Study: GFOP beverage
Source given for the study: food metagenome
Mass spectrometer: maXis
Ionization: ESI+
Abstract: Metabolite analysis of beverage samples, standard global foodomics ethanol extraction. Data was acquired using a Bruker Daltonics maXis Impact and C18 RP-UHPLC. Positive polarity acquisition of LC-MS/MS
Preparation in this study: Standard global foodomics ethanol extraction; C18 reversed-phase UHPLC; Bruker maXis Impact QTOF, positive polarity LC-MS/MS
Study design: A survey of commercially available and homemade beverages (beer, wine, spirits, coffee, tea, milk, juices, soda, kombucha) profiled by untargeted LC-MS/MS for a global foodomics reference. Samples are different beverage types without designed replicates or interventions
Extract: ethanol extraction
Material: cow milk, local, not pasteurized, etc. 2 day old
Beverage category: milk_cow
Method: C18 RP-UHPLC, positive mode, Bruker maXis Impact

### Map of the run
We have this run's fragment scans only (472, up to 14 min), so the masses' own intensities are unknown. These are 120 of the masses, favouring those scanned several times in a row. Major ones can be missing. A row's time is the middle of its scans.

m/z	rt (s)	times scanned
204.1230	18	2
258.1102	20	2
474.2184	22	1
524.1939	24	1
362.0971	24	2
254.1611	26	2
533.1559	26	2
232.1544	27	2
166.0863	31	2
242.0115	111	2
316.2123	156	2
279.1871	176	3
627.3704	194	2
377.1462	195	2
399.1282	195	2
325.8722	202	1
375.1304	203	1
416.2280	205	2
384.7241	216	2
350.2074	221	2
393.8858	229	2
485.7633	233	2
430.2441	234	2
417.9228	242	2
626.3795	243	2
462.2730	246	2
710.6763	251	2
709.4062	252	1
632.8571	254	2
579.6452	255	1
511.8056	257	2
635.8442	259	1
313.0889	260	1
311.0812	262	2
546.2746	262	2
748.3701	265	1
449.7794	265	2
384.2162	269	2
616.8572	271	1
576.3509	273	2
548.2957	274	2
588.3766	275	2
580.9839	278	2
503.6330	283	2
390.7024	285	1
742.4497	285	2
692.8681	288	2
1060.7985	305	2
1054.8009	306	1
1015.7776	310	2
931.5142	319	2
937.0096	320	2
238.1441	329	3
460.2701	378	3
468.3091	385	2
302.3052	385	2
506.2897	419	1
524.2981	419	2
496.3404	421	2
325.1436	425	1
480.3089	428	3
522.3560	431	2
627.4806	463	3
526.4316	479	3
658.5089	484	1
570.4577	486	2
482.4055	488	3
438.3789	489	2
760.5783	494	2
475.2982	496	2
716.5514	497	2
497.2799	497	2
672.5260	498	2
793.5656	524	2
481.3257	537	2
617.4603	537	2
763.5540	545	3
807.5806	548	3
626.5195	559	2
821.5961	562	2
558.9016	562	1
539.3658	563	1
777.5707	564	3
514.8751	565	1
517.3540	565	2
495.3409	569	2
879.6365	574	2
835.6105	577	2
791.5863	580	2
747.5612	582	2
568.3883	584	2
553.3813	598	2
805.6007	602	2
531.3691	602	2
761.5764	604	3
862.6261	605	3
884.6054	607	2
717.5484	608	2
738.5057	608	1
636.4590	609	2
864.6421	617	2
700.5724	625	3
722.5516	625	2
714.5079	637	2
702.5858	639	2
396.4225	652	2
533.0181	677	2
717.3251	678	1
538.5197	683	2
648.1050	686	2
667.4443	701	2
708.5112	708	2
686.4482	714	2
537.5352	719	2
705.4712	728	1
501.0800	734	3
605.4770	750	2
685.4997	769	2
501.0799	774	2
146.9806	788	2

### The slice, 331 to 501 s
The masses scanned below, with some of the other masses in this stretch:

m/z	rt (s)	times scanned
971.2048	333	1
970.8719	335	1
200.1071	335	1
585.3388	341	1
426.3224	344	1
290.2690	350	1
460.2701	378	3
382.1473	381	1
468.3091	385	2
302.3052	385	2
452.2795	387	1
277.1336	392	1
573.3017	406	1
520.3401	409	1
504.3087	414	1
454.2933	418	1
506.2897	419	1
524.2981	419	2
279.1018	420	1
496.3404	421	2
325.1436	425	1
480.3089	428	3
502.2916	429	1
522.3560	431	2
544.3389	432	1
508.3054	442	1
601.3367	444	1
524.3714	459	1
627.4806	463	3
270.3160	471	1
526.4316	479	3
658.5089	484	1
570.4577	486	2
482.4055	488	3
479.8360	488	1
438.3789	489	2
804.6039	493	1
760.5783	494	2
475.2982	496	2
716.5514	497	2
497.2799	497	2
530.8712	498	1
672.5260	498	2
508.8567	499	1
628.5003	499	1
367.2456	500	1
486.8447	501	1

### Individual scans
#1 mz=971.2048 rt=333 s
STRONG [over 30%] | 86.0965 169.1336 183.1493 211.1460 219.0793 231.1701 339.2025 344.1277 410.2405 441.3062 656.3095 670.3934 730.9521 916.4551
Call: By mass alone: 86.0965 C5H12N+. Often a marker: 86.0965 (leucine or isoleucine immonium); isomers are possible. No confident formula. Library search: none.

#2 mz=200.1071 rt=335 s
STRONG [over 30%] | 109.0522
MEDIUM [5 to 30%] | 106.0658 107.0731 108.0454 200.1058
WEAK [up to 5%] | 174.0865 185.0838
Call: [M+H]+ of C13H13NO; a weak lead is 3-(4-methylanilino)phenol, Cc1ccc(Nc2cccc(O)c2)cc1 or something close to it. Estimated probability 0.51. Class: Benzene and substituted derivatives.
Fragment ions:
200.1058: C13H14NO+ (precursor)
109.0522: C6H7NO+•
108.0454: C6H6NO+ loss of C7H8
107.0731: C7H9N+•
106.0658: C7H8N+ loss of C6H6O

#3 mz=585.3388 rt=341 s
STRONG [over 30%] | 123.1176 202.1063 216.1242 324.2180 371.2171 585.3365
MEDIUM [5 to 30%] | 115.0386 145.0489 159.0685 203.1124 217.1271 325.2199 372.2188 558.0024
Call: By mass alone: 123.1176 C9H15+, 115.0386 C5H7O3+. No confident formula. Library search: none.

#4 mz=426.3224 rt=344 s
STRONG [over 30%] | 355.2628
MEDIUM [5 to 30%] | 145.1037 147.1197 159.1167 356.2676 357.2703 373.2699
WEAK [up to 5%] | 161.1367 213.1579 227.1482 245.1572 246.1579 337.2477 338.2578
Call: By mass alone: 159.1167 C12H15+. No confident formula. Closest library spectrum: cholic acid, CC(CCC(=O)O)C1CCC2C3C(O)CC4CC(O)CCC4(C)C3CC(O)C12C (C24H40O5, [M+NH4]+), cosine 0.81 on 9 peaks; too weak to name it.

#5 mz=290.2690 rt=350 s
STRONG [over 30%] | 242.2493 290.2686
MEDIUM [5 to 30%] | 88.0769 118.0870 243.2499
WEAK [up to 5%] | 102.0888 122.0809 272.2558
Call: Likely formula C16H35NO3 ([M+H]+, ion C16H36NO3+). Estimated probability 0.81. Class: Organonitrogen compounds.
Structure candidates for C16H35NO3 [M+H]+, most likely first:
N,N-bis(2-hydroxyethyl)dodecan-1-amine oxide, CCCCCCCCCCCC[N+]([O-])(CCO)CCO: 0.46
not listed: 0.54
Fragment ions:
290.2686: C16H36NO3+ (precursor)
242.2493: C15H32NO+ loss of CH4O2
122.0809: C4H12NO3+ loss of C12H24
118.0870: C5H12NO2+ loss of C11H24O

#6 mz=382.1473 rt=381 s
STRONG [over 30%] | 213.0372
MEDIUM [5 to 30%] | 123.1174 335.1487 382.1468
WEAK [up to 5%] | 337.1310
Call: Best ion formula, uncertain: C16H25NNaO8+. Estimated probability 0.64.
Fragment ions:
382.1468: C16H25NNaO8+ (precursor)
213.0372: C7H10NaO6+ loss of C9H15NO2
123.1174: C9H15+

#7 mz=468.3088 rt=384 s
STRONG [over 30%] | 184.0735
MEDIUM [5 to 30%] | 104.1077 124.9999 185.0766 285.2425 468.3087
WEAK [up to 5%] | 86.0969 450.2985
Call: LPC 14:0, C22H46NO7P, [M+H]+; lysophosphatidylcholine by its class-specific fragments.
Fragment ions:
468.3087: C22H47NO7P+ (precursor)
285.2425: C17H33O3+ loss of C5H14NO4P
184.0735: C5H15NO4P+
124.9999: C2H6O4P+
104.1077: C5H14NO+

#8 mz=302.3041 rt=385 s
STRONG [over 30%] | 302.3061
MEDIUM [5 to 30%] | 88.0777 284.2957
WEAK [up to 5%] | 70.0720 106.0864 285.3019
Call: Likely formula C18H39NO2 ([M+H]+, ion C18H40NO2+). Estimated probability 0.77.
Fragment ions:
302.3061: C18H40NO2+ (precursor)
284.2957: C18H38NO+ loss of H2O
106.0864: C4H12NO2+ loss of C14H28

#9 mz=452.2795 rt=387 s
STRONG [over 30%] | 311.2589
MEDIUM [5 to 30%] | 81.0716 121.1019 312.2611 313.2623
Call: Level 3: LPE 16:1 | C21H42NO7P | [M+H]+. Double-bond position and branching are not determined.
Fragment ions:
311.2589: C19H35O3+ loss of C2H8NO4P
121.1019: C9H13+

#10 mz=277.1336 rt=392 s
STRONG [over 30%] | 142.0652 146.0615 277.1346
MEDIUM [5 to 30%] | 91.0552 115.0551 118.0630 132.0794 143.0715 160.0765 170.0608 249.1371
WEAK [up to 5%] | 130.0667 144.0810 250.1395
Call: By mass alone: 144.0810 C10H10N+, 142.0652 C10H8N+, 115.0551 C9H7+, 91.0552 C7H7+. Often a marker: 91.0552 (benzyl or tropylium); isomers are possible. No confident formula. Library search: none.

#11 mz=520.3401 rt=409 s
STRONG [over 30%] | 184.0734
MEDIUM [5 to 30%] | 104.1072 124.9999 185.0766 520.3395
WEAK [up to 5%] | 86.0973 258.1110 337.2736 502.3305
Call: Fragments are those of a lysophosphatidylcholine. Mass fits LPC 18:2, C26H50NO7P, as [M+H]+.
Fragment ions:
520.3395: C26H51NO7P+ (precursor)
502.3305: C26H49NO6P+ loss of H2O
184.0734: C5H15NO4P+
124.9999: C2H6O4P+
104.1072: C5H14NO+

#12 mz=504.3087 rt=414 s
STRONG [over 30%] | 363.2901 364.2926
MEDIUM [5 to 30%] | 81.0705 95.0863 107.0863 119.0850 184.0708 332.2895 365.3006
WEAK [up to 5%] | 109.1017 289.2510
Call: Ion formula C25H47NO7P+; adduct and structure open. Estimated probability 1.00. Class: Glycerophospholipids.
Fragment ions:
363.2901: C23H39O3+ loss of C2H8NO4P
119.0850: C9H11+
107.0863: C8H11+
95.0863: C7H11+
81.0705: C6H9+

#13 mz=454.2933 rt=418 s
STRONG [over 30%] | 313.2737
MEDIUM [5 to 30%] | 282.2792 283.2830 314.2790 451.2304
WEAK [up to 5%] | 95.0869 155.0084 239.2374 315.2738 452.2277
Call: lysophosphatidylethanolamine; LPE 16:0; C21H44NO7P; [M+H]+. Branching and the place of the chain on the backbone are not determined.
Fragment ions:
313.2737: C19H37O3+ loss of C2H8NO4P
282.2792: C18H36NO+ loss of C3H9O6P

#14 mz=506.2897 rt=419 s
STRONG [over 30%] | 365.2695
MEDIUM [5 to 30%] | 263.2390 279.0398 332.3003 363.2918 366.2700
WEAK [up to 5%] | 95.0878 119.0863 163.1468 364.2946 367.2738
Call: Ion formula C24H45NO8P+; adduct and structure open. Estimated probability 0.93. Class: Glycerophospholipids.
Fragment ions:
365.2695: C22H37O4+ loss of C2H8NO4P
363.2918: C23H39O3+ loss of CH6NO5P

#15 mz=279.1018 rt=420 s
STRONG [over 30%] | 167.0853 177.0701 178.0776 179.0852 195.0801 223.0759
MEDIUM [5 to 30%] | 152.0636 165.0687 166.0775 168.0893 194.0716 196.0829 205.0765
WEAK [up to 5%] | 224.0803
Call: Ion formula C18H15O3+; adduct and structure open. Estimated probability 1.00.
Structure candidates for C18H14O3 [M+H]+, most likely first:
2-ethoxy-3-phenylnaphthalene-1,4-dione, CCOC1=C(c2ccccc2)C(=O)c2ccccc2C1=O: 0.29
not listed: 0.71
Fragment ions:
223.0759: C15H11O2+ loss of C3H4O
195.0801: C14H11O+ loss of C4H4O2
179.0852: C14H11+ loss of C4H4O3
178.0776: C14H10+•
177.0701: C14H9+ loss of C4H6O3
167.0853: C13H11+ loss of C5H4O3
166.0775: C13H10+•

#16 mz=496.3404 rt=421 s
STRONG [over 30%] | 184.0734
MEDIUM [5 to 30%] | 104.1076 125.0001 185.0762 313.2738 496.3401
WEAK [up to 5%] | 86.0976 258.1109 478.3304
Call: lysophosphatidylcholine; LPC 16:0; C24H50NO7P; [M+H]+.
Fragment ions:
496.3401: C24H51NO7P+ (precursor)
478.3304: C24H49NO6P+ loss of H2O
313.2738: C19H37O3+ loss of C5H14NO4P
184.0734: C5H15NO4P+
125.0001: C2H6O4P+
104.1076: C5H14NO+

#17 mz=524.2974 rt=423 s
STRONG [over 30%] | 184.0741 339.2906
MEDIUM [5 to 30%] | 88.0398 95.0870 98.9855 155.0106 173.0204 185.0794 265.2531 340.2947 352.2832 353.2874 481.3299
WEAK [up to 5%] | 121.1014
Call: Tentatively the lipid LPS 18:1 (C24H46NO9P, [M+H]+). Estimated probability 0.65.
Fragment ions:
339.2906: C21H39O3+ loss of C3H8NO6P
265.2531: C18H33O+
184.0741: C5H15NO4P+
173.0204: C3H10O6P+
155.0106: C3H8O5P+
121.1014: C9H13+
88.0398: C3H6NO2+

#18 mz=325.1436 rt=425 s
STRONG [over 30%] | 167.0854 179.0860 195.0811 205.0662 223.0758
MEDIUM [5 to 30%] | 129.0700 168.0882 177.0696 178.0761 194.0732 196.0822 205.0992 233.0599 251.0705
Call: Likely formula C20H20O4 ([M+H]+, ion C20H21O4+). Estimated probability 0.95.
Structure candidates for C20H20O4 [M+H]+, most likely first:
diethyl (E)-2,3-diphenylbut-2-enedioate, CCOC(=O)C(=C(C(=O)OCC)c1ccccc1)c1ccccc1: 0.34
not listed: 0.66
Fragment ions:
251.0705: C16H11O3+ loss of C4H10O
223.0758: C15H11O2+ loss of C5H10O2
205.0662: C15H9O+ loss of C5H12O3
195.0811: C14H11O+ loss of C6H10O3
194.0732: C14H10O+•
179.0860: C14H11+ loss of C6H10O4
177.0696: C14H9+ loss of C6H12O4
167.0854: C13H11+ loss of C7H10O4
129.0700: C10H9+ loss of C10H12O4

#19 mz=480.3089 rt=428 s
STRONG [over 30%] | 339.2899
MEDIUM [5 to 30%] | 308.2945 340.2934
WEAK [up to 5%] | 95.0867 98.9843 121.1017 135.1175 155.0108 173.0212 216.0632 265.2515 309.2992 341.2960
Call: lysophosphatidylethanolamine; LPE 18:1; C23H46NO7P; [M+H]+.
Fragment ions:
339.2899: C21H39O3+ loss of C2H8NO4P
308.2945: C20H38NO+ loss of C3H9O6P
155.0108: C3H8O5P+

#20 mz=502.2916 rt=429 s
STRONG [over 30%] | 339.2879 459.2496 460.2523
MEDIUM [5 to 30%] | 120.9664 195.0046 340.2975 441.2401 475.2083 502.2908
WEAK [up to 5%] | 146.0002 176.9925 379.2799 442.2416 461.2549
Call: Elutes with scan 19, and the two masses fit one molecule, C23H46NO7P, as [M+H]+ there and [M+Na]+ here. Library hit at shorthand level: LPE 18:1 | C23H46NO7P | [M+Na]+. Class: lysophosphatidylethanolamine.
Fragment ions:
502.2908: C23H46NNaO7P+ (precursor)
459.2496: C21H41NaO7P+ loss of C2H5N
441.2401: C21H39NaO6P+ loss of C2H7NO
339.2879: C19H40NaO3+ loss of C4H6NO4P
176.9925: C3H7NaO5P+
146.0002: C4H5NO3P+

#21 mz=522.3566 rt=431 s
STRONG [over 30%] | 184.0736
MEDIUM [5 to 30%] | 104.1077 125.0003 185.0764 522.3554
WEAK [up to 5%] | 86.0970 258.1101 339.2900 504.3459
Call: Lipid: LPC 18:1 (C26H52NO7P, [M+H]+).
Fragment ions:
522.3554: C26H53NO7P+ (precursor)
504.3459: C26H51NO6P+ loss of H2O
339.2900: C21H39O3+ loss of C5H14NO4P
184.0736: C5H15NO4P+
125.0003: C2H6O4P+
104.1077: C5H14NO+

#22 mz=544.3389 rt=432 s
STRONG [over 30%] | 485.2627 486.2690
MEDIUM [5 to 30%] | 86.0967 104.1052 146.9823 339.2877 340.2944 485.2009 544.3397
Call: Elutes with scan 21, and together they fit one molecule, C26H52NO7P, as [M+H]+ there and [M+Na]+ here. So this ion is probably C26H52NNaO7P+.
Fragment ions:
544.3397: C26H52NNaO7P+ (precursor)
485.2627: C23H43NaO7P+ loss of C3H9N
339.2877: C19H40NaO3+
146.9823: C2H5NaO4P+
86.0967: C5H12N+

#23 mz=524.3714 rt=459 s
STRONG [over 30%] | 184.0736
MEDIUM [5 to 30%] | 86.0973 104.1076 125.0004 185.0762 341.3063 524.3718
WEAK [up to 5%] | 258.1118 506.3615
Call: Fragments are those of a lysophosphatidylcholine. Mass fits LPC 18:0, C26H54NO7P, as [M+H]+. Branching and the place of the chain on the backbone are not determined.
Fragment ions:
524.3718: C26H55NO7P+ (precursor)
506.3615: C26H53NO6P+ loss of H2O
341.3063: C21H41O3+ loss of C5H14NO4P
184.0736: C5H15NO4P+
125.0004: C2H6O4P+
104.1076: C5H14NO+
86.0973: C5H12N+

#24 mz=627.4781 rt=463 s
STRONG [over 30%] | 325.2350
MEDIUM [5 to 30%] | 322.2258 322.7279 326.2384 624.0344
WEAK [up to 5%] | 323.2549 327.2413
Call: Ion formula C34H68NaO8+; adduct and structure open. Estimated probability 0.99. Class: Glycerolipids.
Fragment ions:
325.2350: C17H34NaO4+
323.2549: C18H36NaO3+

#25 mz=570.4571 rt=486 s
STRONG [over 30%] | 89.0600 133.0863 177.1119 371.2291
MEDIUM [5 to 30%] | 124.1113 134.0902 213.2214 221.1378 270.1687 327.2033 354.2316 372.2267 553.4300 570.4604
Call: Likely formula C29H60O9 ([M+NH4]+, ion C29H64NO9+). Estimated probability 0.93. Class: Organooxygen compounds.
Structure candidates for C29H60O9 [M+NH4]+, most likely first:
CCCCCCCCCCCC(C)OCCOCCOCCOCCOCCOCCOCCOCCO: 0.26
CCCCCCCCCCCCCOCCOCCOCCOCCOCCOCCOCCOCCO: 0.14
CCCCCCCCCCC(CC)OCCOCCOCCOCCOCCOCCOCCOCCO (in silico): 0.04
CCCCCCC(CCCCCC)OCCOCCOCCOCCOCCOCCOCCOCCO (in silico): 0.03
not listed: 0.53
Fragment ions:
570.4604: C29H64NO9+ (precursor)
553.4300: C29H61O9+ loss of NH3
371.2291: C16H35O9+ loss of C13H29N
327.2033: C14H31O8+
221.1378: C10H21O5+
213.2214: C14H29O+
177.1119: C8H17O4+
133.0863: C6H13O3+
89.0600: C4H9O2+

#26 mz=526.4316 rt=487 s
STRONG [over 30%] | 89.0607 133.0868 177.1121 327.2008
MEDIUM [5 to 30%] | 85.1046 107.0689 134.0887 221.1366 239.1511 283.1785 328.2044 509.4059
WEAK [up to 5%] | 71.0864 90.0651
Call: Likely formula C27H56O8 ([M+NH4]+, ion C27H60NO8+). Estimated probability 0.97. Class: Organooxygen compounds.
Structure candidates for C27H56O8 [M+NH4]+, most likely first:
CCCCCCCCCCCCCOCCOCCOCCOCCOCCOCCOCCO: 0.19
CCCCCCCCCCCC(C)OCCOCCOCCOCCOCCOCCOCCO (in silico): 0.10
not listed: 0.71
Fragment ions:
509.4059: C27H57O8+ loss of NH3
327.2008: C14H31O8+ loss of C13H29N
71.0864: C5H11+

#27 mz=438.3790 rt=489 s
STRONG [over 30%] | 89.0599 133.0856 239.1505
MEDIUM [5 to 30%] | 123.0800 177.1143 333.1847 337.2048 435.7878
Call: Likely formula C23H48O6 ([M+NH4]+, ion C23H52NO6+). Estimated probability 0.93. Class: Organooxygen compounds.
Structure candidates for C23H48O6 [M+NH4]+, most likely first:
2-[2-[2-[2-(2-tridecoxyethoxy)ethoxy]ethoxy]ethoxy]ethanol, CCCCCCCCCCCCCOCCOCCOCCOCCOCCO: 0.14
CCCCCCCCCCCC(C)OCCOCCOCCOCCOCCO (in silico): 0.09
CCCCCCCC(CCCCC)OCCOCCOCCOCCOCCO: 0.03
not listed: 0.74
Fragment ions:
239.1505: C10H23O6+ loss of C13H29N
123.0800: C8H11O+

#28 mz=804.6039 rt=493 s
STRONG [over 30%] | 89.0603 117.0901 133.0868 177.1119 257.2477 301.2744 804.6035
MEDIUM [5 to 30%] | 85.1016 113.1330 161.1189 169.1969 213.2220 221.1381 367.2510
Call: Best ion formula, uncertain: C40H86NO14+. Estimated probability 0.76.
Fragment ions:
804.6035: C40H86NO14+ (precursor)
367.2510: C24H33NO2+•
301.2744: C18H37O3+
257.2477: C16H33O2+
221.1381: C10H21O5+
213.2220: C14H29O+
177.1119: C8H17O4+
133.0868: C6H13O3+
113.1330: C8H17+
89.0603: C4H9O2+
85.1016: C6H13+

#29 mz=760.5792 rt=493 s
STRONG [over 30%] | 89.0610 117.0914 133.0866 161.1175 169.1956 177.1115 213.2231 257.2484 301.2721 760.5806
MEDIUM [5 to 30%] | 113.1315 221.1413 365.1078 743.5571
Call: Ion formula C38H82NO13+; adduct and structure open. Estimated probability 0.97.
Fragment ions:
760.5806: C38H82NO13+ (precursor)
257.2484: C16H33O2+
221.1413: C13H19NO2+•
177.1115: C8H17O4+
169.1956: C12H25+
161.1175: C8H17O3+
133.0866: C6H13O3+
117.0914: C6H13O2+

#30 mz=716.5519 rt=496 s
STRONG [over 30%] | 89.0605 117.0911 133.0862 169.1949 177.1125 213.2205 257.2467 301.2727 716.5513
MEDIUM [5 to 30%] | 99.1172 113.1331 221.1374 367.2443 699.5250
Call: Likely formula C36H74O12 ([M+NH4]+, ion C36H78NO12+). Estimated probability 0.91. Class: Organooxygen compounds.
Fragment ions:
716.5513: C36H78NO12+ (precursor)
699.5250: C36H75O12+ loss of NH3
301.2727: C18H37O3+
257.2467: C16H33O2+
177.1125: C8H17O4+
169.1949: C12H25+
133.0862: C6H13O3+
117.0911: C6H13O2+
113.1331: C8H17+
99.1172: C7H15+
89.0605: C4H9O2+

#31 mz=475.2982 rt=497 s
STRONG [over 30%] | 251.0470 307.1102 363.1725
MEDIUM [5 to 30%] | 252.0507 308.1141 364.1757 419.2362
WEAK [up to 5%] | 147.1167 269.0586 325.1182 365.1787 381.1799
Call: Likely formula C28H43O4P ([M+H]+, ion C28H44O4P+). Estimated probability 0.90. Class: Organic phosphoric acids and derivatives.
Fragment ions:
419.2362: C24H36O4P+ loss of C4H8
363.1725: C20H28O4P+ loss of C8H16
307.1102: C16H20O4P+ loss of C12H24
251.0470: C12H12O4P+

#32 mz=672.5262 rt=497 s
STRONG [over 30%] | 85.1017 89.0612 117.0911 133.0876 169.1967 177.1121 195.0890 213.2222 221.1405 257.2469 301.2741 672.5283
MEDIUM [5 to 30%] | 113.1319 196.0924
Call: Best ion formula, uncertain: C34H74NO11+. Estimated probability 0.76. Class: Organooxygen compounds.
Fragment ions:
672.5283: C34H74NO11+ (precursor)
301.2741: C18H37O3+
257.2469: C16H33O2+
221.1405: C13H19NO2+•
213.2222: C14H29O+
195.0890: C10H13NO3+•
177.1121: C8H17O4+
117.0911: C6H13O2+
113.1319: C8H17+
85.1017: C6H13+

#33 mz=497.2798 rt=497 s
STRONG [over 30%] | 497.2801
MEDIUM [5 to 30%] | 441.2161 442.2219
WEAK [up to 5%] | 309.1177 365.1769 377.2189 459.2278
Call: Comes out with scan 31, and together they fit one molecule, C28H43O4P, as [M+H]+ there and [M+Na]+ here. That would make the ion C28H43NaO4P+.

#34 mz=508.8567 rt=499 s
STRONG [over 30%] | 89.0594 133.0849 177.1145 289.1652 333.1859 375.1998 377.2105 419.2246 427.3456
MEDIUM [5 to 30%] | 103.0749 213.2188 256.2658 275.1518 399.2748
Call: By mass alone: 89.0594 C4H9O2+. Often a marker: 89.0594 (polyethylene glycol unit); isomers are possible. No confident formula. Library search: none.

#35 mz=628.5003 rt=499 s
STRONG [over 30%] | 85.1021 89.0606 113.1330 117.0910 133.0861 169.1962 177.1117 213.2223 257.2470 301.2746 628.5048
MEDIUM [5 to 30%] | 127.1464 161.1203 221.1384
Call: Ion formula C32H70NO10+; adduct and structure open. Estimated probability 0.96. Class: Organooxygen compounds.
Fragment ions:
628.5048: C32H70NO10+ (precursor)
301.2746: C18H37O3+
257.2470: C16H33O2+
221.1384: C10H21O5+
213.2223: C14H29O+
177.1117: C8H17O4+
169.1962: C12H25+
161.1203: C11H15N+•
133.0861: C6H13O3+
117.0910: C6H13O2+
113.1330: C8H17+
89.0606: C4H9O2+
85.1021: C6H13+

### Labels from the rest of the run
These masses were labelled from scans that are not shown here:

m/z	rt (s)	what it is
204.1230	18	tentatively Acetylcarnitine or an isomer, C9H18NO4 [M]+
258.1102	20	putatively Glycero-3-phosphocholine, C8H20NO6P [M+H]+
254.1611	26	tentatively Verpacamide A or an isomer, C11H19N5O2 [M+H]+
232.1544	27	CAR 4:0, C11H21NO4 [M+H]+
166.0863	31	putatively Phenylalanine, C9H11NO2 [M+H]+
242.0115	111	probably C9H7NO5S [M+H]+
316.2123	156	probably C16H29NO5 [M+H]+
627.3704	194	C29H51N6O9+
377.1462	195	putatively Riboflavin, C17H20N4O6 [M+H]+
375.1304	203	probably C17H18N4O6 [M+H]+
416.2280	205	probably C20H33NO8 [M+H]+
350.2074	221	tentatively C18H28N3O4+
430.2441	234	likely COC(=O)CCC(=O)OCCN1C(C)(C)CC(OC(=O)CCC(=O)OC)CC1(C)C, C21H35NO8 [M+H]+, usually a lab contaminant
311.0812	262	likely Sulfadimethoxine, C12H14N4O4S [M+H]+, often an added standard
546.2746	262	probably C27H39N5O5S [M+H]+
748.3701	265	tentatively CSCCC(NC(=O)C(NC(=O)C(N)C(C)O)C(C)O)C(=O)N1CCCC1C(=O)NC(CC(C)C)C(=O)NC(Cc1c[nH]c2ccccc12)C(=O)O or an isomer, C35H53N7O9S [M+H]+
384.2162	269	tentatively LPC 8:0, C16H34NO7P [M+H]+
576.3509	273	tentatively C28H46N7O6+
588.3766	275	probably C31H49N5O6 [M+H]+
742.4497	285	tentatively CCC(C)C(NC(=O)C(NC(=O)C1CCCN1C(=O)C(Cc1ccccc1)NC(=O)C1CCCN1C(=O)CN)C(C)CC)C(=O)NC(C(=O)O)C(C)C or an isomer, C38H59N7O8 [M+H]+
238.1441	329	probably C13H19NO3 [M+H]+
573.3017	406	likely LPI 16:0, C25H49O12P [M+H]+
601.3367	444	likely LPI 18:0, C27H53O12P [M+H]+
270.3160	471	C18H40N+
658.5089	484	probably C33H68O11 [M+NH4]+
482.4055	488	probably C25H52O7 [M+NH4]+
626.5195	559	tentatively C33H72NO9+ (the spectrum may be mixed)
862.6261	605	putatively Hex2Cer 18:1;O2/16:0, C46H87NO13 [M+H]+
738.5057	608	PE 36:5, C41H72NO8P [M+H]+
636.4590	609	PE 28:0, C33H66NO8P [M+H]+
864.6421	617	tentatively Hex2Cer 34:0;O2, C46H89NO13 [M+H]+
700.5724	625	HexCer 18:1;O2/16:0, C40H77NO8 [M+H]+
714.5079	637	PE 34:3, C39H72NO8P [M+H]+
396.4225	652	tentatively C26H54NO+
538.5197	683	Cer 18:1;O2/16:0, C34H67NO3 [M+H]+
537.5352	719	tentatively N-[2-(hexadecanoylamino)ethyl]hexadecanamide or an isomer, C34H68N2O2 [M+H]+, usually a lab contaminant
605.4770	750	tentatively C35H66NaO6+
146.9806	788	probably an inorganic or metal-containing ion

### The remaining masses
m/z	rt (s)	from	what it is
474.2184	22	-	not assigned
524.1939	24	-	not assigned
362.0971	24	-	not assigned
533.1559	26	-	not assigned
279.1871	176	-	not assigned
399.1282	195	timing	probably [M+Na]+ of the molecule that gives 377.1462 (putatively Riboflavin)
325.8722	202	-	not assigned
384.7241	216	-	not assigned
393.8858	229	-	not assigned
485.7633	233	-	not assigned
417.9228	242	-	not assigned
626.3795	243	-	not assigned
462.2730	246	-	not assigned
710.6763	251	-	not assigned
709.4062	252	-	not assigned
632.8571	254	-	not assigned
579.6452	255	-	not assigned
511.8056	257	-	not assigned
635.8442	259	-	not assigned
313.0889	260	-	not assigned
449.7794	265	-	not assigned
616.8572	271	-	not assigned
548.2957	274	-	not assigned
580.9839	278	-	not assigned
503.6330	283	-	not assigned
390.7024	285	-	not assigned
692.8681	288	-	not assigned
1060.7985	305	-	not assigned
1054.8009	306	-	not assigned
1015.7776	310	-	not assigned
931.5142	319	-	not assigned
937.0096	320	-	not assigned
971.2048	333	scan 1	not assigned
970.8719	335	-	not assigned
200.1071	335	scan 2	tentatively 3-(4-methylanilino)phenol or an isomer, C13H13NO [M+H]+
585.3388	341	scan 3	not assigned
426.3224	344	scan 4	not assigned
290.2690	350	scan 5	probably C16H35NO3 [M+H]+
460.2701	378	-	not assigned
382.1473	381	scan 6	tentatively C16H25NNaO8+
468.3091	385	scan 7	LPC 14:0, C22H46NO7P [M+H]+
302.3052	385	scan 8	probably C18H39NO2 [M+H]+
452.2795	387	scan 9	LPE 16:1, C21H42NO7P [M+H]+
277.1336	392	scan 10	not assigned
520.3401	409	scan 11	LPC 18:2, C26H50NO7P [M+H]+
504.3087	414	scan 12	C25H47NO7P+
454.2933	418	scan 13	LPE 16:0, C21H44NO7P [M+H]+
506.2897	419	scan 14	C24H45NO8P+
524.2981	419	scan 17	tentatively LPS 18:1, C24H46NO9P [M+H]+
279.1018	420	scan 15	C18H15O3+
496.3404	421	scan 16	LPC 16:0, C24H50NO7P [M+H]+
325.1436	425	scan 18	probably C20H20O4 [M+H]+
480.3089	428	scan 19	LPE 18:1, C23H46NO7P [M+H]+
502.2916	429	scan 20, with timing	probably [M+Na]+ of the molecule that gives 480.3089 (LPE 18:1)
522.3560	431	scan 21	LPC 18:1, C26H52NO7P [M+H]+
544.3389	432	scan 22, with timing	probably [M+Na]+ of the molecule that gives 522.3560 (LPC 18:1)
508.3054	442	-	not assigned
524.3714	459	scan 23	LPC 18:0, C26H54NO7P [M+H]+
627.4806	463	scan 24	C34H68NaO8+
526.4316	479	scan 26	probably C27H56O8 [M+NH4]+
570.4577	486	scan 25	probably C29H60O9 [M+NH4]+
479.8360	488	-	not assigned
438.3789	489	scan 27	probably C23H48O6 [M+NH4]+
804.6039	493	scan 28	tentatively C40H86NO14+
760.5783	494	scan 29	C38H82NO13+
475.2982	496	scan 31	probably C28H43O4P [M+H]+
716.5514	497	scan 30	probably C36H74O12 [M+NH4]+
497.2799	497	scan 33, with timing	probably [M+Na]+ of the molecule that gives 475.2982 (C28H43O4P)
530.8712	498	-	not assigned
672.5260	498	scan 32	tentatively C34H74NO11+
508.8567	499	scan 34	not assigned
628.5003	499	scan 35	C32H70NO10+
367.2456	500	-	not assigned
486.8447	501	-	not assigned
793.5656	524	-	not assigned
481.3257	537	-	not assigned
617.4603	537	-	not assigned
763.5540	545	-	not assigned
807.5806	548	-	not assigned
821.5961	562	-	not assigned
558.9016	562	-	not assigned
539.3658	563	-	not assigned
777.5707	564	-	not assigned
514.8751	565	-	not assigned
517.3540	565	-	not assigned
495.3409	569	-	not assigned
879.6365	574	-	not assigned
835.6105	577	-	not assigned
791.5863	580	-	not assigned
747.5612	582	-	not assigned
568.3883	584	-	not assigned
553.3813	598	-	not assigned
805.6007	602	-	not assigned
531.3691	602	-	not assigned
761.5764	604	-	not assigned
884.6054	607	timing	probably [M+Na]+ of the molecule that gives 862.6261 (putatively Hex2Cer 18:1;O2/16:0)
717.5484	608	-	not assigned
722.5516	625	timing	probably [M+Na]+ of the molecule that gives 700.5724 (HexCer 18:1;O2/16:0)
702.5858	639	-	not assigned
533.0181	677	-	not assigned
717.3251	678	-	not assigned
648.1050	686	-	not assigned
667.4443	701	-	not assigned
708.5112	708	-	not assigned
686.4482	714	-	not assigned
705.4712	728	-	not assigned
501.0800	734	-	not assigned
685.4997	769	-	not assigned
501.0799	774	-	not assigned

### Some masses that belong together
- At 195 s, 2 masses probably come from one molecule, putatively Riboflavin (C17H20N4O6): 377.1462 [M+H]+ and 399.1282 [M+Na]+.
- At 428 s, 2 masses probably come from one molecule, LPE 18:1 (C23H46NO7P): 480.3089 [M+H]+ and 502.2916 [M+Na]+.
- At 431 s, 2 masses probably come from one molecule, LPC 18:1 (C26H52NO7P): 522.3560 [M+H]+ and 544.3389 [M+Na]+.
- At 496 s, 2 masses probably come from one molecule, C28H43O4P: 475.2982 [M+H]+ and 497.2799 [M+Na]+.
- At 605 s, 2 masses probably come from one molecule, putatively Hex2Cer 18:1;O2/16:0 (C46H87NO13): 862.6261 [M+H]+ and 884.6054 [M+Na]+.
- At 625 s, 2 masses probably come from one molecule, HexCer 18:1;O2/16:0 (C40H77NO8): 700.5724 [M+H]+ and 722.5516 [M+Na]+.